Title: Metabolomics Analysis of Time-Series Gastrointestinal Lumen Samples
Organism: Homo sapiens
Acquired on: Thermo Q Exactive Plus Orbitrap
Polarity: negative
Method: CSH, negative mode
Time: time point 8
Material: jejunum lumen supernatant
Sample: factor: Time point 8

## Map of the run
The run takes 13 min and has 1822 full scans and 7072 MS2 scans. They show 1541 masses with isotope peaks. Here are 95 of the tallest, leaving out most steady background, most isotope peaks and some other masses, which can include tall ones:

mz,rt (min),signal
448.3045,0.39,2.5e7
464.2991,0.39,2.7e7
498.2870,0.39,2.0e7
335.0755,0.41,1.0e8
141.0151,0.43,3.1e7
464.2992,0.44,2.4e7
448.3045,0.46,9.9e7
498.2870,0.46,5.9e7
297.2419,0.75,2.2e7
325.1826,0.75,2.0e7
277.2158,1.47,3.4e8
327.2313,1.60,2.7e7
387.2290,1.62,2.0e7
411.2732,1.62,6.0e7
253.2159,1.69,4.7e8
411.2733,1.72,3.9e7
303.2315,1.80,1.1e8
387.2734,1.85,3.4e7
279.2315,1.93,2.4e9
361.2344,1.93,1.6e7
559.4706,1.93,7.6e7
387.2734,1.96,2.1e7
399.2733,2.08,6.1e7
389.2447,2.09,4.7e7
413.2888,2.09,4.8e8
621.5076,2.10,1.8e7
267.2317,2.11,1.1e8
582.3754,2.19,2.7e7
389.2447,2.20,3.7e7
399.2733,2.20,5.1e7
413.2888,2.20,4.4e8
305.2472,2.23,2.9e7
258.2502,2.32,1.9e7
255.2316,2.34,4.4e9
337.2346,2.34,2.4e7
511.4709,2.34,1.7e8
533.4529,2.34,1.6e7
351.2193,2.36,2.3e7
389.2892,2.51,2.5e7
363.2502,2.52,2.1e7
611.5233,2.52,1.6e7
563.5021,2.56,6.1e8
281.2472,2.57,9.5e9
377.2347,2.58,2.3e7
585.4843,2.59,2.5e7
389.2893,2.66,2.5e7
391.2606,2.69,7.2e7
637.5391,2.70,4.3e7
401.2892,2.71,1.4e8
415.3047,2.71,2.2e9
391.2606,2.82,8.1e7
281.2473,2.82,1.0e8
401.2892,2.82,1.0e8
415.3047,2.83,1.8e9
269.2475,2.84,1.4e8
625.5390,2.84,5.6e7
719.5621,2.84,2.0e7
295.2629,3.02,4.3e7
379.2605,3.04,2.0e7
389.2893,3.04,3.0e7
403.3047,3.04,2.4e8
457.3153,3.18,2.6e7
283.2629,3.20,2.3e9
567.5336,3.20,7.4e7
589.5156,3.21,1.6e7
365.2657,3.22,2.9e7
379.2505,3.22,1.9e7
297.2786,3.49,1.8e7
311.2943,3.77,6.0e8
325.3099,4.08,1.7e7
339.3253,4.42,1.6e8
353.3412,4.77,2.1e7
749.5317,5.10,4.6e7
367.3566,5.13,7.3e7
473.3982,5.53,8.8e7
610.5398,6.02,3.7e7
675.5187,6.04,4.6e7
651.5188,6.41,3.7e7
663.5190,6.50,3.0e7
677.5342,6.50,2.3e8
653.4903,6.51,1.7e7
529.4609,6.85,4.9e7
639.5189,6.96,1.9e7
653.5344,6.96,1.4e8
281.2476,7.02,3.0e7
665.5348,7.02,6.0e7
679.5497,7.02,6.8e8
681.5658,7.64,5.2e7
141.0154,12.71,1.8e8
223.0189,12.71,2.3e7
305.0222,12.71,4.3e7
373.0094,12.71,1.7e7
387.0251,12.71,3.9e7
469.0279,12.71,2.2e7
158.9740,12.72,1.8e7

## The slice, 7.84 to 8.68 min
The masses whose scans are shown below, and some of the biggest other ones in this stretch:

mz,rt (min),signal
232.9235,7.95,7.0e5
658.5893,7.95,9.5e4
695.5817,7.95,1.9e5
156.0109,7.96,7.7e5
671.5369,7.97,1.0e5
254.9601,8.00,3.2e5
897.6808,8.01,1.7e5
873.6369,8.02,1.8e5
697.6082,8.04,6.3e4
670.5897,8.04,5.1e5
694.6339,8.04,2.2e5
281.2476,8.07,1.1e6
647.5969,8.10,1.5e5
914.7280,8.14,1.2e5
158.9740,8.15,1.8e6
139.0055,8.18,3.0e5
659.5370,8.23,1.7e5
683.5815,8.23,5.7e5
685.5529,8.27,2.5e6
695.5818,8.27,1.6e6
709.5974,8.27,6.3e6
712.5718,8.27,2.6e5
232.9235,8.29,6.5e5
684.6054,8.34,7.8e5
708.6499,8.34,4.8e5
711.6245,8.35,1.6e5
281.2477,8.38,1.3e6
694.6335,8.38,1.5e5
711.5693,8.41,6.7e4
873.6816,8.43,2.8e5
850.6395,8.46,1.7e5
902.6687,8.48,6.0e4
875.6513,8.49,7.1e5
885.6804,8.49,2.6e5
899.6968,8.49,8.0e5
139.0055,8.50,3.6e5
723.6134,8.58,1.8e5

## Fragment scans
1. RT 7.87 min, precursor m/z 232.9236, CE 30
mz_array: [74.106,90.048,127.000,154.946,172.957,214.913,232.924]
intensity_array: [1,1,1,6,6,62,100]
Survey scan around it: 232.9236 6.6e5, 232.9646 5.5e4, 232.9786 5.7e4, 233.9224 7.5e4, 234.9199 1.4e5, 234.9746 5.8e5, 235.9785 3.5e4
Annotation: Reads as inorganic or metal-containing ion. (p = 0.80)

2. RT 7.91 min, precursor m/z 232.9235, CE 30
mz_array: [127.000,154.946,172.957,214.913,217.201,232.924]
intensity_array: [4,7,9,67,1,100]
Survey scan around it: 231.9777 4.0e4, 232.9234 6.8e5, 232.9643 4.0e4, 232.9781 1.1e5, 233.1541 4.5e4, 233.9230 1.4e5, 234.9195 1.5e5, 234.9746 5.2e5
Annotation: Reads as inorganic or metal-containing ion. (p = 0.80)

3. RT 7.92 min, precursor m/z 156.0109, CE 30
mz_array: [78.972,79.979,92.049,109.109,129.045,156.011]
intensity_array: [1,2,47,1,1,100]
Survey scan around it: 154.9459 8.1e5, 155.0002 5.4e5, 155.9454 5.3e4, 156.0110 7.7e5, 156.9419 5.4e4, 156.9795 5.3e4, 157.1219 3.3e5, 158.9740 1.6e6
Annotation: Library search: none. Ranked ion formulas (unconfirmed): C6H6NO2S- 0.66. The first would be C6H7NO2S as [M-H]-.

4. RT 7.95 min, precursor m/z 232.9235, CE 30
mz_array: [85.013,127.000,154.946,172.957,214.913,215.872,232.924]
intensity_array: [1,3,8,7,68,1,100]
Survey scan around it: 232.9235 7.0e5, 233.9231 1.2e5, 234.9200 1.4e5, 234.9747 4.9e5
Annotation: Reads as inorganic or metal-containing ion. (p = 0.80)

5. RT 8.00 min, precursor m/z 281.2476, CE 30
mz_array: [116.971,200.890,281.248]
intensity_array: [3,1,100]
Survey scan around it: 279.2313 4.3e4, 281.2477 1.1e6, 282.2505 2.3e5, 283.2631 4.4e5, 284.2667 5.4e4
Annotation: The ion is C18H33O2-. This scan alone may not settle the call.

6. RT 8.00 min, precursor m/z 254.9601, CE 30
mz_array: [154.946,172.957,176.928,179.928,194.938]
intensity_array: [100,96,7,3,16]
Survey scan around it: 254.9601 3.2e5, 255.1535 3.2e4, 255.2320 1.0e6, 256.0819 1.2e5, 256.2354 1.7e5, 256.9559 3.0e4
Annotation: Reads as inorganic or metal-containing ion. (p = 0.80) The spectrum may be mixed.

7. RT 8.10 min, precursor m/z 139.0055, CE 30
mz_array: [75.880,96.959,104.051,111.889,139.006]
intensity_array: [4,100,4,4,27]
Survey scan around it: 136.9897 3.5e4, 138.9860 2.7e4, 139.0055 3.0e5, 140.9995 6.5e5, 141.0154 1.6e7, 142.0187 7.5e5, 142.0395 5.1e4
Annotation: Reads as inorganic or metal-containing ion. (p = 0.65)

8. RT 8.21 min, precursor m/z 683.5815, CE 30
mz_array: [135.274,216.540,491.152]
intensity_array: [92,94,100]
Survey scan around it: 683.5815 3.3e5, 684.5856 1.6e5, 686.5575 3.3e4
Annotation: Ion formula probably C41H79O7-. This scan alone may not settle the call. Some main peaks are unassigned, so the spectrum may be mixed.

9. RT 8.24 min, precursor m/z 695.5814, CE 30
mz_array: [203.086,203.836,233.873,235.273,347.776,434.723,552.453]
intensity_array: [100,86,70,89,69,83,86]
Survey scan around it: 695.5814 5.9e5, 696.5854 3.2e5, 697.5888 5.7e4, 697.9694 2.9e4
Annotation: Ion formula probably C42H79O7-. Some main peaks are unassigned, so the spectrum may be mixed.

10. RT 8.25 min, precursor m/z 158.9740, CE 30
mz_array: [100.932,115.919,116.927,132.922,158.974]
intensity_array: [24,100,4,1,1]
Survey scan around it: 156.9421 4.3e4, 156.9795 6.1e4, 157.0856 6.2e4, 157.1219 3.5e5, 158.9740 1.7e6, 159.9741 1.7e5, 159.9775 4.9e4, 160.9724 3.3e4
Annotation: Reads as inorganic or metal-containing ion. (p = 0.80)

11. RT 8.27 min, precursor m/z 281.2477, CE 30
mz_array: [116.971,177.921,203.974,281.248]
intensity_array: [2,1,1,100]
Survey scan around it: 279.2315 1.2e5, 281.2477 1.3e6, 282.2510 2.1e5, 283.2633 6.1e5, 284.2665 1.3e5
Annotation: The ion is C18H33O2-.

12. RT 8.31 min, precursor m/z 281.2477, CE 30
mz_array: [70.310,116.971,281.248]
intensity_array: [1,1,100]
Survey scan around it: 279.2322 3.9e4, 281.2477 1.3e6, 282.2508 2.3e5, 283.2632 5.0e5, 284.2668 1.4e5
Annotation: The ion is C18H33O2-. This scan alone may not settle the call.

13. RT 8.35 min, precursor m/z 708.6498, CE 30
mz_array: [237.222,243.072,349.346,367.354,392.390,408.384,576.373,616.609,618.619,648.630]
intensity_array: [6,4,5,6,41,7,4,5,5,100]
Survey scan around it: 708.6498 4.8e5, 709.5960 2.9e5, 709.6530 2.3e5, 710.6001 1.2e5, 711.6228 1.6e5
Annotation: Cer 42:1;O2, C42H83NO3, [M+CH3COO]- (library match). Sum composition; the individual chains are not resolved.
Annotated peaks: 237.222 = C16H29O- | 349.346 = C24H45O- | 392.390 = C26H50NO- | 408.384 = C26H50NO2- | 618.619 = C41H80NO2- | 648.630 = C42H82NO3-

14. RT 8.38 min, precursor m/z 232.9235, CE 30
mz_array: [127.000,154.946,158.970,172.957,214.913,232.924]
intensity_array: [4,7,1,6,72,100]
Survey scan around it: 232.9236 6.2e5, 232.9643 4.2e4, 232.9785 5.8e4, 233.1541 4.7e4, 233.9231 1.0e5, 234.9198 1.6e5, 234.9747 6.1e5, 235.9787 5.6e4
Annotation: Reads as inorganic or metal-containing ion. (p = 0.80)

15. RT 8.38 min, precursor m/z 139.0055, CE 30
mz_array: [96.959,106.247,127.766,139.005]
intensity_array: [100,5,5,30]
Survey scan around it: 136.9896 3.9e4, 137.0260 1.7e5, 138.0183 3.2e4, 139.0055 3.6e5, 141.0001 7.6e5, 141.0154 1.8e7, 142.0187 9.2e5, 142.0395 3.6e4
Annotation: C3H7O4S-; most likely C3H8O4S as [M-H]-. No structure assigned. This scan alone may not settle the call. (p = 0.82).
Annotated peaks: 96.959 = HO4S- | 139.005 = precursor
Chance of each structure for C3H8O4S [M-H]-: 13% 3-hydroxypropane-1-sulfonic acid, O=S(=O)(O)CCCO | 9% propan-2-yl hydrogen sulfate, CC(C)OS(=O)(=O)O | 8% propyl hydrogen sulfate, CCCOS(=O)(=O)O | 70% none of these

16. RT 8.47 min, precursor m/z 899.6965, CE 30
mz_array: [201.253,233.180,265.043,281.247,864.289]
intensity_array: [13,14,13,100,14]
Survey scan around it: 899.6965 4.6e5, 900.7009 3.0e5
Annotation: [M+CH3COO]- of C53H92O7; probably Sitoindoside II, CCCCCCCCC=CCCCCCCCC(=O)OCC1OC(OC2CCC3(C)C(=CCC4C3CCC3(C)C(C(C)CCC(CC)C(C)C)CCC43)C2)C(O)C(O)C1O or a near isomer. (p = 0.74).
Annotated peaks: 281.247 = C18H33O2-
Chance of each structure for C53H92O7 [M+CH3COO]-: 35% Sitoindoside II, CCCCCCCCC=CCCCCCCCC(=O)OCC1OC(OC2CCC3(C)C(=CCC4C3CCC3(C)C(C(C)CCC(CC)C(C)C)CCC43)C2)C(O)C(O)C1O | 65% none of these

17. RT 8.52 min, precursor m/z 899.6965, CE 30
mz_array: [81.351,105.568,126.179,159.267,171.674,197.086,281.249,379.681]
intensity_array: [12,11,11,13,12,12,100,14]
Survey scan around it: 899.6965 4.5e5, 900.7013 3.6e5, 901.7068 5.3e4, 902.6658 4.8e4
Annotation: [M+CH3COO]- of C53H92O7; probably Sitoindoside II, CCCCCCCCC=CCCCCCCCC(=O)OCC1OC(OC2CCC3(C)C(=CCC4C3CCC3(C)C(C(C)CCC(CC)C(C)C)CCC43)C2)C(O)C(O)C1O or a near isomer. (p = 0.74).
Annotated peaks: 281.249 = C18H33O2-
Chance of each structure for C53H92O7 [M+CH3COO]-: 35% Sitoindoside II, CCCCCCCCC=CCCCCCCCC(=O)OCC1OC(OC2CCC3(C)C(=CCC4C3CCC3(C)C(C(C)CCC(CC)C(C)C)CCC43)C2)C(O)C(O)C1O | 65% none of these

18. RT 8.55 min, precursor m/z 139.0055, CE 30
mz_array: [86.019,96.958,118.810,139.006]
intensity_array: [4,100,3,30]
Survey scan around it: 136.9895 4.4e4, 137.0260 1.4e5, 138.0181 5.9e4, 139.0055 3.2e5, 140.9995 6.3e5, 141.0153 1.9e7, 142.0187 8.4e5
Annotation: C3H7O4S-; most likely C3H8O4S as [M-H]-. No structure assigned. This scan alone may not settle the call. (p = 0.81).
Annotated peaks: 96.958 = HO4S- | 139.006 = precursor
Chance of each structure for C3H8O4S [M-H]-: 13% 3-hydroxypropane-1-sulfonic acid, O=S(=O)(O)CCCO | 9% propan-2-yl hydrogen sulfate, CC(C)OS(=O)(=O)O | 8% propyl hydrogen sulfate, CCCOS(=O)(=O)O | 70% none of these

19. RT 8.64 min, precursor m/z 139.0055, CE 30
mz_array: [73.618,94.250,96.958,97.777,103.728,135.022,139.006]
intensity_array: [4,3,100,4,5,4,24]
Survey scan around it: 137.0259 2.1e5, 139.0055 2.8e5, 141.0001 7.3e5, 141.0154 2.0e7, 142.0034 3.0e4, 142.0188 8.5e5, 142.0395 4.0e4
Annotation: C3H7O4S-; most likely C3H8O4S as [M-H]-. No structure assigned. This scan alone may not settle the call. (p = 0.81).
Annotated peaks: 96.958 = HO4S- | 139.006 = precursor
Chance of each structure for C3H8O4S [M-H]-: 13% 3-hydroxypropane-1-sulfonic acid, O=S(=O)(O)CCCO | 9% propan-2-yl hydrogen sulfate, CC(C)OS(=O)(=O)O | 8% propyl hydrogen sulfate, CCCOS(=O)(=O)O | 70% none of these

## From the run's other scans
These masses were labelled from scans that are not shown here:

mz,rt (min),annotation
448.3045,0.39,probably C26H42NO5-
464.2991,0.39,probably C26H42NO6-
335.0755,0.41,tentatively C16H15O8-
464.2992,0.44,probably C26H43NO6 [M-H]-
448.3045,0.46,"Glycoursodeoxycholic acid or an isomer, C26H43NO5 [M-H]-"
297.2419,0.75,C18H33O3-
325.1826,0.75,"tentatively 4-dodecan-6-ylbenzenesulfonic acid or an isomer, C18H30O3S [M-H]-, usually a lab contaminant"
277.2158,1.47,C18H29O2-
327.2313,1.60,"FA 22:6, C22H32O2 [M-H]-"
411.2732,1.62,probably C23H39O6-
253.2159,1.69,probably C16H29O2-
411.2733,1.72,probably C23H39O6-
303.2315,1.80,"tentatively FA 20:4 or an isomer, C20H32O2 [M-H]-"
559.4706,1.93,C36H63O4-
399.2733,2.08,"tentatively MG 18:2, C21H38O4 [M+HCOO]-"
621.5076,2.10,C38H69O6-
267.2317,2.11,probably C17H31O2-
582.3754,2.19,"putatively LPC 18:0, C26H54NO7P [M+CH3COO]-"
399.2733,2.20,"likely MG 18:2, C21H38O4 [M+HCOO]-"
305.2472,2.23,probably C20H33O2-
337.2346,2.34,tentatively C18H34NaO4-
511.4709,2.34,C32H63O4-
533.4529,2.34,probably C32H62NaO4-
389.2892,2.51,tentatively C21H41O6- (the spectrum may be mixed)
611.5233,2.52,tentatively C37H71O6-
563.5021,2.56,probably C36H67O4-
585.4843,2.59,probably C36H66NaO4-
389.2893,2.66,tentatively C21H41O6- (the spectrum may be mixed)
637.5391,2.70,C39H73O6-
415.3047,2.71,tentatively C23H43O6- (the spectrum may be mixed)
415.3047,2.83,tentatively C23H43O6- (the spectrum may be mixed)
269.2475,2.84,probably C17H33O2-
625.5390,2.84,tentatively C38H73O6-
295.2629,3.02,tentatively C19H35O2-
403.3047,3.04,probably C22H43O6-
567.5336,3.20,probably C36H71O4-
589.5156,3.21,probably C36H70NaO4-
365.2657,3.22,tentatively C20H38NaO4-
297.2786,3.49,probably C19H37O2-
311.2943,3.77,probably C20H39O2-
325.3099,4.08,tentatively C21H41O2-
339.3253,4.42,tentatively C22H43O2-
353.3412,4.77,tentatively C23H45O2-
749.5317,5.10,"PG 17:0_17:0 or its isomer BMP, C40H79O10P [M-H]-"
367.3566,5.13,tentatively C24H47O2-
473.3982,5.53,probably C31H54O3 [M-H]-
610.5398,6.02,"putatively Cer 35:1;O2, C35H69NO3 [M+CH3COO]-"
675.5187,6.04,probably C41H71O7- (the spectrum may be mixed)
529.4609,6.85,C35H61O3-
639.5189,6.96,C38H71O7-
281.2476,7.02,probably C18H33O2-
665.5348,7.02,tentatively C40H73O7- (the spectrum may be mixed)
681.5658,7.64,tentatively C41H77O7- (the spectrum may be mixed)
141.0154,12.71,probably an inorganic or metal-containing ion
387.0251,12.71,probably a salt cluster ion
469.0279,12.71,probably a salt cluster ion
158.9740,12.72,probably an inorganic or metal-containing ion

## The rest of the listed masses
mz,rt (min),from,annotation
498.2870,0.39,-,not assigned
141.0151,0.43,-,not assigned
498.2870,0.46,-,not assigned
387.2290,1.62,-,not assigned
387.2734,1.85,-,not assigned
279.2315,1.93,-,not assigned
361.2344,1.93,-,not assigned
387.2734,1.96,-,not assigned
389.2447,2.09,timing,probably [M+Cl]- of the molecule that gives 399.2733 (tentatively MG 18:2)
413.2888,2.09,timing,probably [M+CH3COO]- of the molecule that gives 399.2733 (tentatively MG 18:2)
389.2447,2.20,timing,probably [M+Cl]- of the molecule that gives 399.2733 (likely MG 18:2)
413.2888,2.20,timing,probably [M+CH3COO]- of the molecule that gives 399.2733 (likely MG 18:2)
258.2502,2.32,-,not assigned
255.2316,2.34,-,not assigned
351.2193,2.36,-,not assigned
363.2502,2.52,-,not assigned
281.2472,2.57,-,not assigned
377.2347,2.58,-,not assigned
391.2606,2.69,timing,probably [M+Cl]- of the molecule that gives 415.3047 (tentatively C21H40O4)
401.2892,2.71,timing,probably [M+HCOO]- of the molecule that gives 415.3047 (tentatively C21H40O4)
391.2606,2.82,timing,probably [M+Cl]- of the molecule that gives 415.3047 (tentatively C21H40O4)
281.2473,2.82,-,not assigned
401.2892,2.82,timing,probably [M+HCOO]- of the molecule that gives 415.3047 (tentatively C21H40O4)
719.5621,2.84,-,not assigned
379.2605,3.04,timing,probably [M+Cl]- of the molecule that gives 403.3047 (C20H40O4)
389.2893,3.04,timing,probably [M+HCOO]- of the molecule that gives 403.3047 (C20H40O4)
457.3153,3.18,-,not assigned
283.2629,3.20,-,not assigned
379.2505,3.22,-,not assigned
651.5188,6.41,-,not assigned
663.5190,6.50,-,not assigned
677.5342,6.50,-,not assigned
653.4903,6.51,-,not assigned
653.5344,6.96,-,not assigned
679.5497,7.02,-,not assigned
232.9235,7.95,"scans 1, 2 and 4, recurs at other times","probably an inorganic or metal-containing ion (perhaps background, or a peak's tail)"
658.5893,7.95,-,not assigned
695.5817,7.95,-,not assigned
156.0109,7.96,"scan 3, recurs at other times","not assigned (perhaps background, or a peak's tail)"
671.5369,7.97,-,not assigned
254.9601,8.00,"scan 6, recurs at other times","probably an inorganic or metal-containing ion (perhaps background, or a peak's tail)"
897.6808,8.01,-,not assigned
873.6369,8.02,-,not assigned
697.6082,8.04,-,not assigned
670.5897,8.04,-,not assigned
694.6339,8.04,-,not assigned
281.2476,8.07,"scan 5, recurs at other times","probably C18H33O2- (perhaps background, or a peak's tail)"
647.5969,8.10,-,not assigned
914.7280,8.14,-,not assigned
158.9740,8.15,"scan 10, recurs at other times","probably an inorganic or metal-containing ion (perhaps background, or a peak's tail)"
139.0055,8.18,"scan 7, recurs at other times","probably an inorganic or metal-containing ion (perhaps background, or a peak's tail)"
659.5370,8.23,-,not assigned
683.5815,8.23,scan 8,tentatively C41H79O7- (the spectrum may be mixed)
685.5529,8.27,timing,probably [M+Cl]- of the molecule that gives 695.5818 (tentatively C41H78O5)
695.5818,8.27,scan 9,"tentatively C42H79O7- (the spectrum may be mixed), which with 709.5974, 685.5529 and 712.5718 fits [M+HCOO]- of C41H78O5"
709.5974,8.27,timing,probably [M+CH3COO]- of the molecule that gives 695.5818 (tentatively C41H78O5)
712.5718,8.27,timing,probably [M+NO3]- of the molecule that gives 695.5818 (tentatively C41H78O5)
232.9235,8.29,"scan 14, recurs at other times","probably an inorganic or metal-containing ion (perhaps background, or a peak's tail)"
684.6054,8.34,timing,probably [M+Cl]- of the molecule that gives 708.6499 (putatively Cer 42:1;O2)
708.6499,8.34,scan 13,"putatively Cer 42:1;O2, C42H83NO3 [M+CH3COO]-"
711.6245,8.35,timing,probably [M+NO3]- of the molecule that gives 708.6499 (putatively Cer 42:1;O2)
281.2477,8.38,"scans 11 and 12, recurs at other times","probably C18H33O2- (perhaps background, or a peak's tail)"
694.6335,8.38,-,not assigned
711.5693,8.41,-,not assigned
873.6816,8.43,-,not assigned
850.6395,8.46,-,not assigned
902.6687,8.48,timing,probably [M+NO3]- of the molecule that gives 899.6968 (likely Sitoindoside II or an isomer)
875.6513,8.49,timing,probably [M+Cl]- of the molecule that gives 899.6968 (likely Sitoindoside II or an isomer)
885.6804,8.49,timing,probably [M+HCOO]- of the molecule that gives 899.6968 (likely Sitoindoside II or an isomer)
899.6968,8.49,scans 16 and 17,"likely Sitoindoside II or an isomer, C53H92O7 [M+CH3COO]-"
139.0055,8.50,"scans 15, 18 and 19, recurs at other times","probably C3H8O4S [M-H]- (perhaps background, or a peak's tail)"
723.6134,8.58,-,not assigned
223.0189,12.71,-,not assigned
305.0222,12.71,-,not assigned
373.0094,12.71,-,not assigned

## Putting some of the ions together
- At 2.08 min, 3 masses probably come from one molecule, tentatively MG 18:2 (C21H38O4): 399.2733 [M+HCOO]-, 413.2888 [M+CH3COO]- and 389.2447 [M+Cl]-.
- At 2.20 min, 3 masses probably come from one molecule, likely MG 18:2 (C21H38O4): 399.2733 [M+HCOO]-, 413.2888 [M+CH3COO]- and 389.2447 [M+Cl]-.
- At 2.71 min, 3 masses probably come from one molecule, C21H40O4: 415.3047 [M+CH3COO]-, 401.2892 [M+HCOO]- and 391.2606 [M+Cl]-.
- At 2.83 min, 3 masses probably come from one molecule, C21H40O4: 415.3047 [M+CH3COO]-, 401.2892 [M+HCOO]- and 391.2606 [M+Cl]-.
- At 3.04 min, 3 masses probably come from one molecule, C20H40O4: 403.3047 [M+CH3COO]-, 389.2893 [M+HCOO]- and 379.2605 [M+Cl]-.
- At 8.27 min, 4 masses probably come from one molecule, C41H78O5: 695.5818 [M+HCOO]-, 709.5974 [M+CH3COO]-, 685.5529 [M+Cl]- and 712.5718 [M+NO3]-.
- At 8.34 min, 3 masses probably come from one molecule, putatively Cer 42:1;O2 (C42H83NO3): 708.6499 [M+CH3COO]-, 684.6054 [M+Cl]- and 711.6245 [M+NO3]-.
- At 8.49 min, 4 masses probably come from one molecule, likely Sitoindoside II or an isomer (C53H92O7): 899.6968 [M+CH3COO]-, 885.6804 [M+HCOO]-, 875.6513 [M+Cl]- and 902.6687 [M+NO3]-.